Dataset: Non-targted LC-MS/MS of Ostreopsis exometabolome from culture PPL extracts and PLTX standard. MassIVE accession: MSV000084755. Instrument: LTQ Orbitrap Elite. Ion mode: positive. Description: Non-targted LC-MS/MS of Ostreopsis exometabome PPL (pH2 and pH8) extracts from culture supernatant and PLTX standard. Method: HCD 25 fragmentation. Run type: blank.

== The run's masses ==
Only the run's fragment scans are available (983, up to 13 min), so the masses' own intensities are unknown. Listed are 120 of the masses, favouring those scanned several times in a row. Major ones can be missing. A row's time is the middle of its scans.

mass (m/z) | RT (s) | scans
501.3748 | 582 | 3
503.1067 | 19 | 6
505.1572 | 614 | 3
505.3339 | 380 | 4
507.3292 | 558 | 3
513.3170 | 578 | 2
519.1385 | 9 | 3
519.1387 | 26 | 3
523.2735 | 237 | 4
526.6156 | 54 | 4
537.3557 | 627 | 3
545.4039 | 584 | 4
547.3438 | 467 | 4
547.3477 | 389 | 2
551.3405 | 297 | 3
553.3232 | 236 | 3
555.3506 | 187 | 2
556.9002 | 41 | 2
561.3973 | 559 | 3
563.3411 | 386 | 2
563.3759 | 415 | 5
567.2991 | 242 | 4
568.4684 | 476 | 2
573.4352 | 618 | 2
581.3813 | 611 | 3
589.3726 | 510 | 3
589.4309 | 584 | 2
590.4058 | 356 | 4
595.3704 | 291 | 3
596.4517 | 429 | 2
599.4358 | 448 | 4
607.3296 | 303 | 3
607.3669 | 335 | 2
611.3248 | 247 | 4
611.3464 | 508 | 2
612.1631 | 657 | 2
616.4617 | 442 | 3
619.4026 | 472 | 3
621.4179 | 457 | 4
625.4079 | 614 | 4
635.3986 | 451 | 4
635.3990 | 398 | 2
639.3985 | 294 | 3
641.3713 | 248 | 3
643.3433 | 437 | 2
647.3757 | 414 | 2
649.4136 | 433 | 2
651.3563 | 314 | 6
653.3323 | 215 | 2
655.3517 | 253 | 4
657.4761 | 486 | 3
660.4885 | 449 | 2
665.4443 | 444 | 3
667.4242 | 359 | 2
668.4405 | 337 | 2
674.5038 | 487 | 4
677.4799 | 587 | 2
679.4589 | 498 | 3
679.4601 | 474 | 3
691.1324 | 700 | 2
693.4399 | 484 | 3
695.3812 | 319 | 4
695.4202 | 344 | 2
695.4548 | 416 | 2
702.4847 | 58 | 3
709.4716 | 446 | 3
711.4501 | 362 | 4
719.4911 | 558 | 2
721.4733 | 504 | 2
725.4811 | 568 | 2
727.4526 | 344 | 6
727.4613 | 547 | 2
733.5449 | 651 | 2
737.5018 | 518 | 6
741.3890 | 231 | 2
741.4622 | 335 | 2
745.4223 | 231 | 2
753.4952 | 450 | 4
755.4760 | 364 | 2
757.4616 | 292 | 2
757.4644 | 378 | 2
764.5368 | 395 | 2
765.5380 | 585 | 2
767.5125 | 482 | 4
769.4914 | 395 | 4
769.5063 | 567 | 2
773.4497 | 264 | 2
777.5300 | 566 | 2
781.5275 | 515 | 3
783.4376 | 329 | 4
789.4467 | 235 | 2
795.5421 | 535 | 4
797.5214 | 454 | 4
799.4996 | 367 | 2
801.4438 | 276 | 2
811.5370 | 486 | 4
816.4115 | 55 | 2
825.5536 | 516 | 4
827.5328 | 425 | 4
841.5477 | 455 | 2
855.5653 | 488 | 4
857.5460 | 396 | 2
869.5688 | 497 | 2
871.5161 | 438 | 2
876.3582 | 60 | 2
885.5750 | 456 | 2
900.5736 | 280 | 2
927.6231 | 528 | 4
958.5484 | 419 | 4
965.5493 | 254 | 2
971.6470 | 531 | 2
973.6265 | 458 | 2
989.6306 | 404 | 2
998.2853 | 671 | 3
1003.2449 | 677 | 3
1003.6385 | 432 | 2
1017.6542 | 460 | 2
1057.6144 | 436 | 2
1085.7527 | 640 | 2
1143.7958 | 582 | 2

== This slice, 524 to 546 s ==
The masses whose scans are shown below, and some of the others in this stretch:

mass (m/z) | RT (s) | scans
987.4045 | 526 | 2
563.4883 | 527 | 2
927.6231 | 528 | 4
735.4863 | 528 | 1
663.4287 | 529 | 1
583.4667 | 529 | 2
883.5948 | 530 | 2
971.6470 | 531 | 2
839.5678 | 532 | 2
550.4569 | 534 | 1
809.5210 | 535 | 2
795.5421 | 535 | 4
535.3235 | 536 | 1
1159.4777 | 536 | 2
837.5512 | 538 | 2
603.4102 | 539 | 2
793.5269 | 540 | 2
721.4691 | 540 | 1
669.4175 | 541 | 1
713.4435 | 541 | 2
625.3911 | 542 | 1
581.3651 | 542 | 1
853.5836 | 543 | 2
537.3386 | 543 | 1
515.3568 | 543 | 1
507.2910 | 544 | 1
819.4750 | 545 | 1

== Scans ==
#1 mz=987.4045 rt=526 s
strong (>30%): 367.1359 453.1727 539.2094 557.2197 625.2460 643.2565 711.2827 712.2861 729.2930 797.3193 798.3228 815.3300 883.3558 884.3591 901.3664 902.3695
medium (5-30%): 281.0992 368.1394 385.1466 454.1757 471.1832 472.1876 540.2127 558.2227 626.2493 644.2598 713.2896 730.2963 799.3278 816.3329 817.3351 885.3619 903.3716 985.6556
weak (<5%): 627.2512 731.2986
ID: C44H68NaO23+; most likely C44H68O23 as [M+Na]+. No structure assigned.
Annotated peaks:
902.3695 = C40H63NaO21+•
385.1466 = C16H26NaO9+
367.1359 = C16H24NaO8+
281.0992 = C12H18NaO6+
Chance of each structure for C44H68O23 [M+Na]+:
CC(O)CC(=O)OC(C)CC(=O)OC(C)CC(=O)OC(C)CC(=O)OC(C)CC(=O)OC(C)CC(=O)OC(C)CC(=O)OC(C)CC(=O)OC(C)CC(=O)OC(C)CC(=O)OC(C)CC(=O)O (in silico) 0.20
something else 0.80

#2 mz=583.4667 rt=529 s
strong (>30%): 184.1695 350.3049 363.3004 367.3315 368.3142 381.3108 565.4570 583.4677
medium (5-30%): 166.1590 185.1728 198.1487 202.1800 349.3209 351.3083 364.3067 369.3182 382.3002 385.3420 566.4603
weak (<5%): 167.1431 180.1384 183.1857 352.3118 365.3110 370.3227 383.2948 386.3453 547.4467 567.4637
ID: Losses from the precursor: H2O to 565.4570. Low-mass fragments fit 166.1590 C11H20N+.

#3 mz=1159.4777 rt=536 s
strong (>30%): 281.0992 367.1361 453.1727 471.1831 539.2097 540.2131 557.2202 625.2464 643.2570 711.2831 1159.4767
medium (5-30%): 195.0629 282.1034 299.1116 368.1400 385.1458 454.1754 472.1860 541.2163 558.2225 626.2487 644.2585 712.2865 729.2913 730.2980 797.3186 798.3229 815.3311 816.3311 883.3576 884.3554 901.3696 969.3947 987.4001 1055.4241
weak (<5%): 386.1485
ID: C52H80NaO27+; most likely C52H80O27 as [M+Na]+. No structure assigned.
Annotated peaks:
1159.4767 = C52H80NaO27+ precursor
1055.4241 = C48H72NaO24+
798.3229 = C36H55NaO18+•
729.2913 = C32H50NaO17+
385.1458 = C16H26NaO9+
367.1361 = C16H24NaO8+
299.1116 = C14H19O7+
281.0992 = C12H18NaO6+
195.0629 = C8H12NaO4+
Chance of each structure for C52H80O27 [M+Na]+:
CC(O)CC(=O)OC(C)CC(=O)OC(C)CC(=O)OC(C)CC(=O)OC(C)CC(=O)OC(C)CC(=O)OC(C)CC(=O)OC(C)CC(=O)OC(C)CC(=O)OC(C)CC(=O)OC(C)CC(=O)OC(C)CC(=O)OC(C)CC(=O)O (in silico) 0.18
something else 0.82

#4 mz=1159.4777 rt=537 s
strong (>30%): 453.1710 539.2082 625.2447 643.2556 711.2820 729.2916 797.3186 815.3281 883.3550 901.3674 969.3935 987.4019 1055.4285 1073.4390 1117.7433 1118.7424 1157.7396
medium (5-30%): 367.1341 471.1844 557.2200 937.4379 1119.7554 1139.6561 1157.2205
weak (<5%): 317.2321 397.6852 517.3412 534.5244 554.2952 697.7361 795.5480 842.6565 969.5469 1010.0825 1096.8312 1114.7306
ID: C52H80NaO27+; most likely C52H80O27 as [M+Na]+. No structure assigned.
Annotated peaks:
517.3412 = C36H46NaO+
Chance of each structure for C52H80O27 [M+Na]+:
CC(O)CC(=O)OC(C)CC(=O)OC(C)CC(=O)OC(C)CC(=O)OC(C)CC(=O)OC(C)CC(=O)OC(C)CC(=O)OC(C)CC(=O)OC(C)CC(=O)OC(C)CC(=O)OC(C)CC(=O)OC(C)CC(=O)OC(C)CC(=O)O (in silico) 0.21
something else 0.79

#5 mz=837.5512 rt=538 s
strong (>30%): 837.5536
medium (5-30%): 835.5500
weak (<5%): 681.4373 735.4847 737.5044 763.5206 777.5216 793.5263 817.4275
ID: Tentative composition C50H77O10+.

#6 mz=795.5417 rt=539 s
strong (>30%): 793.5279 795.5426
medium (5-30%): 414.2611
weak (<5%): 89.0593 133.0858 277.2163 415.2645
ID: Tentative composition C39H80NaO14+. Another ion of the same compound would help confirm this.

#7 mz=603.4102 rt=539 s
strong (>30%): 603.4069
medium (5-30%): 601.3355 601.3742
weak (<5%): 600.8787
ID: Ion formula C32H59O10+; adduct and structure open. Another ion of the same compound would help confirm this.

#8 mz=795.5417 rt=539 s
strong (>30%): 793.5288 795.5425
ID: Tentative composition C39H80NaO14+. Another ion of the same compound would help confirm this.

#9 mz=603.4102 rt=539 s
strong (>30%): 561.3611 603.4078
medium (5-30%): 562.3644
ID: C32H59O10+; most likely C32H58O10 as [M+H]+. No structure assigned. Another ion of the same compound would help confirm this.
Annotated peaks:
603.4078 = C32H59O10+ precursor
561.3611 = C29H53O10+

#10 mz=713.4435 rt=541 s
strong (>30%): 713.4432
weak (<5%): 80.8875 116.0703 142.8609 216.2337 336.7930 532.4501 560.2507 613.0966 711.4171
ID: Ion formula C36H66NaO12+; adduct and structure open. This scan alone may not settle the call.

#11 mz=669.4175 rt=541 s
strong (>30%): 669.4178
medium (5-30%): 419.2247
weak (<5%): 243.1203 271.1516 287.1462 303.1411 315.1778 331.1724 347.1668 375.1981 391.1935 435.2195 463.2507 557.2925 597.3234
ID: Tentative composition C34H62NaO11+. Another ion of the same compound would help confirm this.
Annotated peaks:
669.4178 = C34H62NaO11+ precursor
597.3234 = C29H50NaO11+
557.2925 = C26H46NaO11+
375.1981 = C16H32NaO8+
347.1668 = C14H28NaO8+
331.1724 = C14H28NaO7+
315.1778 = C14H28NaO6+
303.1411 = C12H24NaO7+
287.1462 = C12H24NaO6+
271.1516 = C12H24NaO5+
243.1203 = C10H20NaO5+

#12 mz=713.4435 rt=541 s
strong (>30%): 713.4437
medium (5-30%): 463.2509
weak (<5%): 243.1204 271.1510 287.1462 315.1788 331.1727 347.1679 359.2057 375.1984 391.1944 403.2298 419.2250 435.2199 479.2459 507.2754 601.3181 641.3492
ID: [M+Na]+ of C36H66O12; best candidate, uncertain: Octoxynol-11, CC(C)(C)CC(C)(C)c1ccc(OCCOCCOCCOCCOCCOCCOCCOCCOCCOCCOCCO)cc1. Class: Benzene and substituted derivatives.
Annotated peaks:
713.4437 = C36H66NaO12+ precursor
641.3492 = C31H54NaO12+
601.3181 = C28H50NaO12+
507.2754 = C22H44NaO11+
403.2298 = C18H36NaO8+
375.1984 = C16H32NaO8+
359.2057 = C18H31O7+
331.1727 = C14H28NaO7+
287.1462 = C12H24NaO6+
271.1510 = C12H24NaO5+
243.1204 = C10H20NaO5+
Chance of each structure for C36H66O12 [M+Na]+:
Octoxynol-11, CC(C)(C)CC(C)(C)c1ccc(OCCOCCOCCOCCOCCOCCOCCOCCOCCOCCOCCO)cc1 0.52
something else 0.48

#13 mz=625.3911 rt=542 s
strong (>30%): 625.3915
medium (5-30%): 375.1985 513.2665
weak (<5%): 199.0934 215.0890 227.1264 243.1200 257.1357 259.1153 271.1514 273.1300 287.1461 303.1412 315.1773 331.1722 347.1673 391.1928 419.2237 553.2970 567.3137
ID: Elutes with scan 9, and together they fit one molecule, C32H58O10, as [M+H]+ there and [M+Na]+ here. That would make the ion C32H58NaO10+.
Annotated peaks:
625.3915 = C32H58NaO10+ precursor
567.3137 = C28H48NaO10+
553.2970 = C27H46NaO10+
513.2665 = C24H42NaO10+
419.2237 = C18H36NaO9+
391.1928 = C16H32NaO9+
375.1985 = C16H32NaO8+
347.1673 = C14H28NaO8+
331.1722 = C14H28NaO7+
315.1773 = C14H28NaO6+
303.1412 = C12H24NaO7+
287.1461 = C12H24NaO6+
273.1300 = C11H22NaO6+
271.1514 = C12H24NaO5+
259.1153 = C10H20NaO6+
257.1357 = C11H22NaO5+
243.1200 = C10H20NaO5+
227.1264 = C12H19O4+
215.0890 = C8H16NaO5+
199.0934 = C8H16NaO4+
Chance of each structure for C32H58O10 [M+Na]+:
Igepal CA, CC(C)(C)CC(C)(C)c1ccc(OCCOCCOCCOCCOCCOCCOCCOCCOCCO)cc1 0.47
something else 0.53

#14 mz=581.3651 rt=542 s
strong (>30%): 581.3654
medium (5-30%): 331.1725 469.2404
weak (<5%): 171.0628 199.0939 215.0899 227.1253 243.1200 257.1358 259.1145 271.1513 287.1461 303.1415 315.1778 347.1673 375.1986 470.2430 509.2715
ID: [M+Na]+ of C30H54O9; best candidate, uncertain: Anapoe-X-114, CC(C)(C)CC(C)(C)c1ccc(OCCOCCOCCOCCOCCOCCOCCOCCO)cc1. Class: Benzene and substituted derivatives.
Annotated peaks:
581.3654 = C30H54NaO9+ precursor
509.2715 = C25H42NaO9+
469.2404 = C22H38NaO9+
375.1986 = C16H32NaO8+
347.1673 = C14H28NaO8+
331.1725 = C14H28NaO7+
315.1778 = C14H28NaO6+
303.1415 = C12H24NaO7+
287.1461 = C12H24NaO6+
271.1513 = C12H24NaO5+
259.1145 = C10H20NaO6+
257.1358 = C11H22NaO5+
243.1200 = C10H20NaO5+
227.1253 = C10H20NaO4+
199.0939 = C8H16NaO4+
171.0628 = C6H12NaO4+
Chance of each structure for C30H54O9 [M+Na]+:
Anapoe-X-114, CC(C)(C)CC(C)(C)c1ccc(OCCOCCOCCOCCOCCOCCOCCOCCO)cc1 0.61
something else 0.39

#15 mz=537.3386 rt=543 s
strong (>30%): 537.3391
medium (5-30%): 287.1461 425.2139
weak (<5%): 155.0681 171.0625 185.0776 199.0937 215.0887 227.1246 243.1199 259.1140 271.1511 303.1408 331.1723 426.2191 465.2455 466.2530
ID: C28H50NaO8+; most likely C28H50O8 as [M+Na]+. No structure assigned. Class: Benzene and substituted derivatives.
Annotated peaks:
537.3391 = C28H50NaO8+ precursor
465.2455 = C23H38NaO8+
425.2139 = C20H34NaO8+
331.1723 = C14H28NaO7+
303.1408 = C12H24NaO7+
287.1461 = C12H24NaO6+
271.1511 = C12H24NaO5+
259.1140 = C10H20NaO6+
243.1199 = C10H20NaO5+
227.1246 = C10H20NaO4+
215.0887 = C8H16NaO5+
199.0937 = C8H16NaO4+
171.0625 = C6H12NaO4+
Chance of each structure for C28H50O8 [M+Na]+:
CC(C)(C)CC(C)(C)c1ccc(OCCOCCOCCOCCOCCOCCOCCO)cc1 0.48
something else 0.52

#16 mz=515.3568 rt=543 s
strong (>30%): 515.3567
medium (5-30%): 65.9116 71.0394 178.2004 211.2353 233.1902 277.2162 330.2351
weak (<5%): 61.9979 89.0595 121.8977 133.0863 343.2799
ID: Comes out with scan 15, and the two masses fit one molecule, C28H50O8, as [M+Na]+ there and [M+H]+ here. So this ion is probably C28H51O8+.

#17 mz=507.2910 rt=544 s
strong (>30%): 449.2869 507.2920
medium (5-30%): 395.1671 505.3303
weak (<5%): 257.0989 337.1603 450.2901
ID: C26H44NaO8+; most likely C26H44O8 as [M+Na]+. No structure assigned. Class: Benzene and substituted derivatives.
Annotated peaks:
507.2920 = C26H44NaO8+ precursor
395.1671 = C18H28NaO8+
Chance of each structure for C26H44O8 [M+Na]+:
CC(C)(C)CC(C)(C)c1ccc(OCCOCCOCCOCCOCCOCC(=O)O)cc1 0.50
CCCCCC(C)(C)c1ccc(OCCOCCOCCOCCOCCOCC(=O)O)cc1 0.08
something else 0.42

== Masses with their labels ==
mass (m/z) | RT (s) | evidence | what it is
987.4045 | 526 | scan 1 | probably C44H68O23 [M+Na]+
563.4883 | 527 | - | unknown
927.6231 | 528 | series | likely an ethoxylated polymer, in a series with steps of C2H4O
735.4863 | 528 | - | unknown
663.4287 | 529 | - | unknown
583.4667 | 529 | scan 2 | unknown
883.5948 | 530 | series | likely an ethoxylated polymer, in a series with steps of C2H4O
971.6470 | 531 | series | likely an ethoxylated polymer, in a series with steps of C2H4O
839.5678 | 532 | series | likely an ethoxylated polymer, in a series with steps of C2H4O
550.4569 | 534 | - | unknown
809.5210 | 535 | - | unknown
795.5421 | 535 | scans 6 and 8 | tentatively C39H80NaO14+, in a PEG-type series, so probably a contaminant
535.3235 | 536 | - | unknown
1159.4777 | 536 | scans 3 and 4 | probably C52H80O27 [M+Na]+
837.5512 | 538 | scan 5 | tentatively C50H77O10+
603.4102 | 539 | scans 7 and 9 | probably C32H58O10 [M+H]+
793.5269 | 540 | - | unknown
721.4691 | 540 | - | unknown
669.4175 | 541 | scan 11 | tentatively C34H62NaO11+, in a PEG-type series, so probably a contaminant
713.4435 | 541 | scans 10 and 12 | tentatively Octoxynol-11, C36H66O12 [M+Na]+, usually a lab contaminant
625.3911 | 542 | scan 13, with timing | probably [M+Na]+ of the molecule that gives 603.4102 (C32H58O10)
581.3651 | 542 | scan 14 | tentatively Anapoe-X-114, C30H54O9 [M+Na]+, usually a lab contaminant
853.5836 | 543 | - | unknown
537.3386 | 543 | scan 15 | probably C28H50O8 [M+Na]+, in a PEG-type series, so probably a contaminant
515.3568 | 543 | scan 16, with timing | probably [M+H]+ of the molecule that gives 537.3386 (C28H50O8), in a PEG-type series, so probably a contaminant
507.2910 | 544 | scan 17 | probably C26H44O8 [M+Na]+
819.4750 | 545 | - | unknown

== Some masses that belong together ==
- At 539 s, 2 masses probably come from one molecule, C32H58O10: 603.4102 [M+H]+ and 625.3911 [M+Na]+.
- At 543 s, 2 masses probably come from one molecule, C28H50O8, in a PEG-type series, so probably a contaminant: 537.3386 [M+Na]+ and 515.3568 [M+H]+.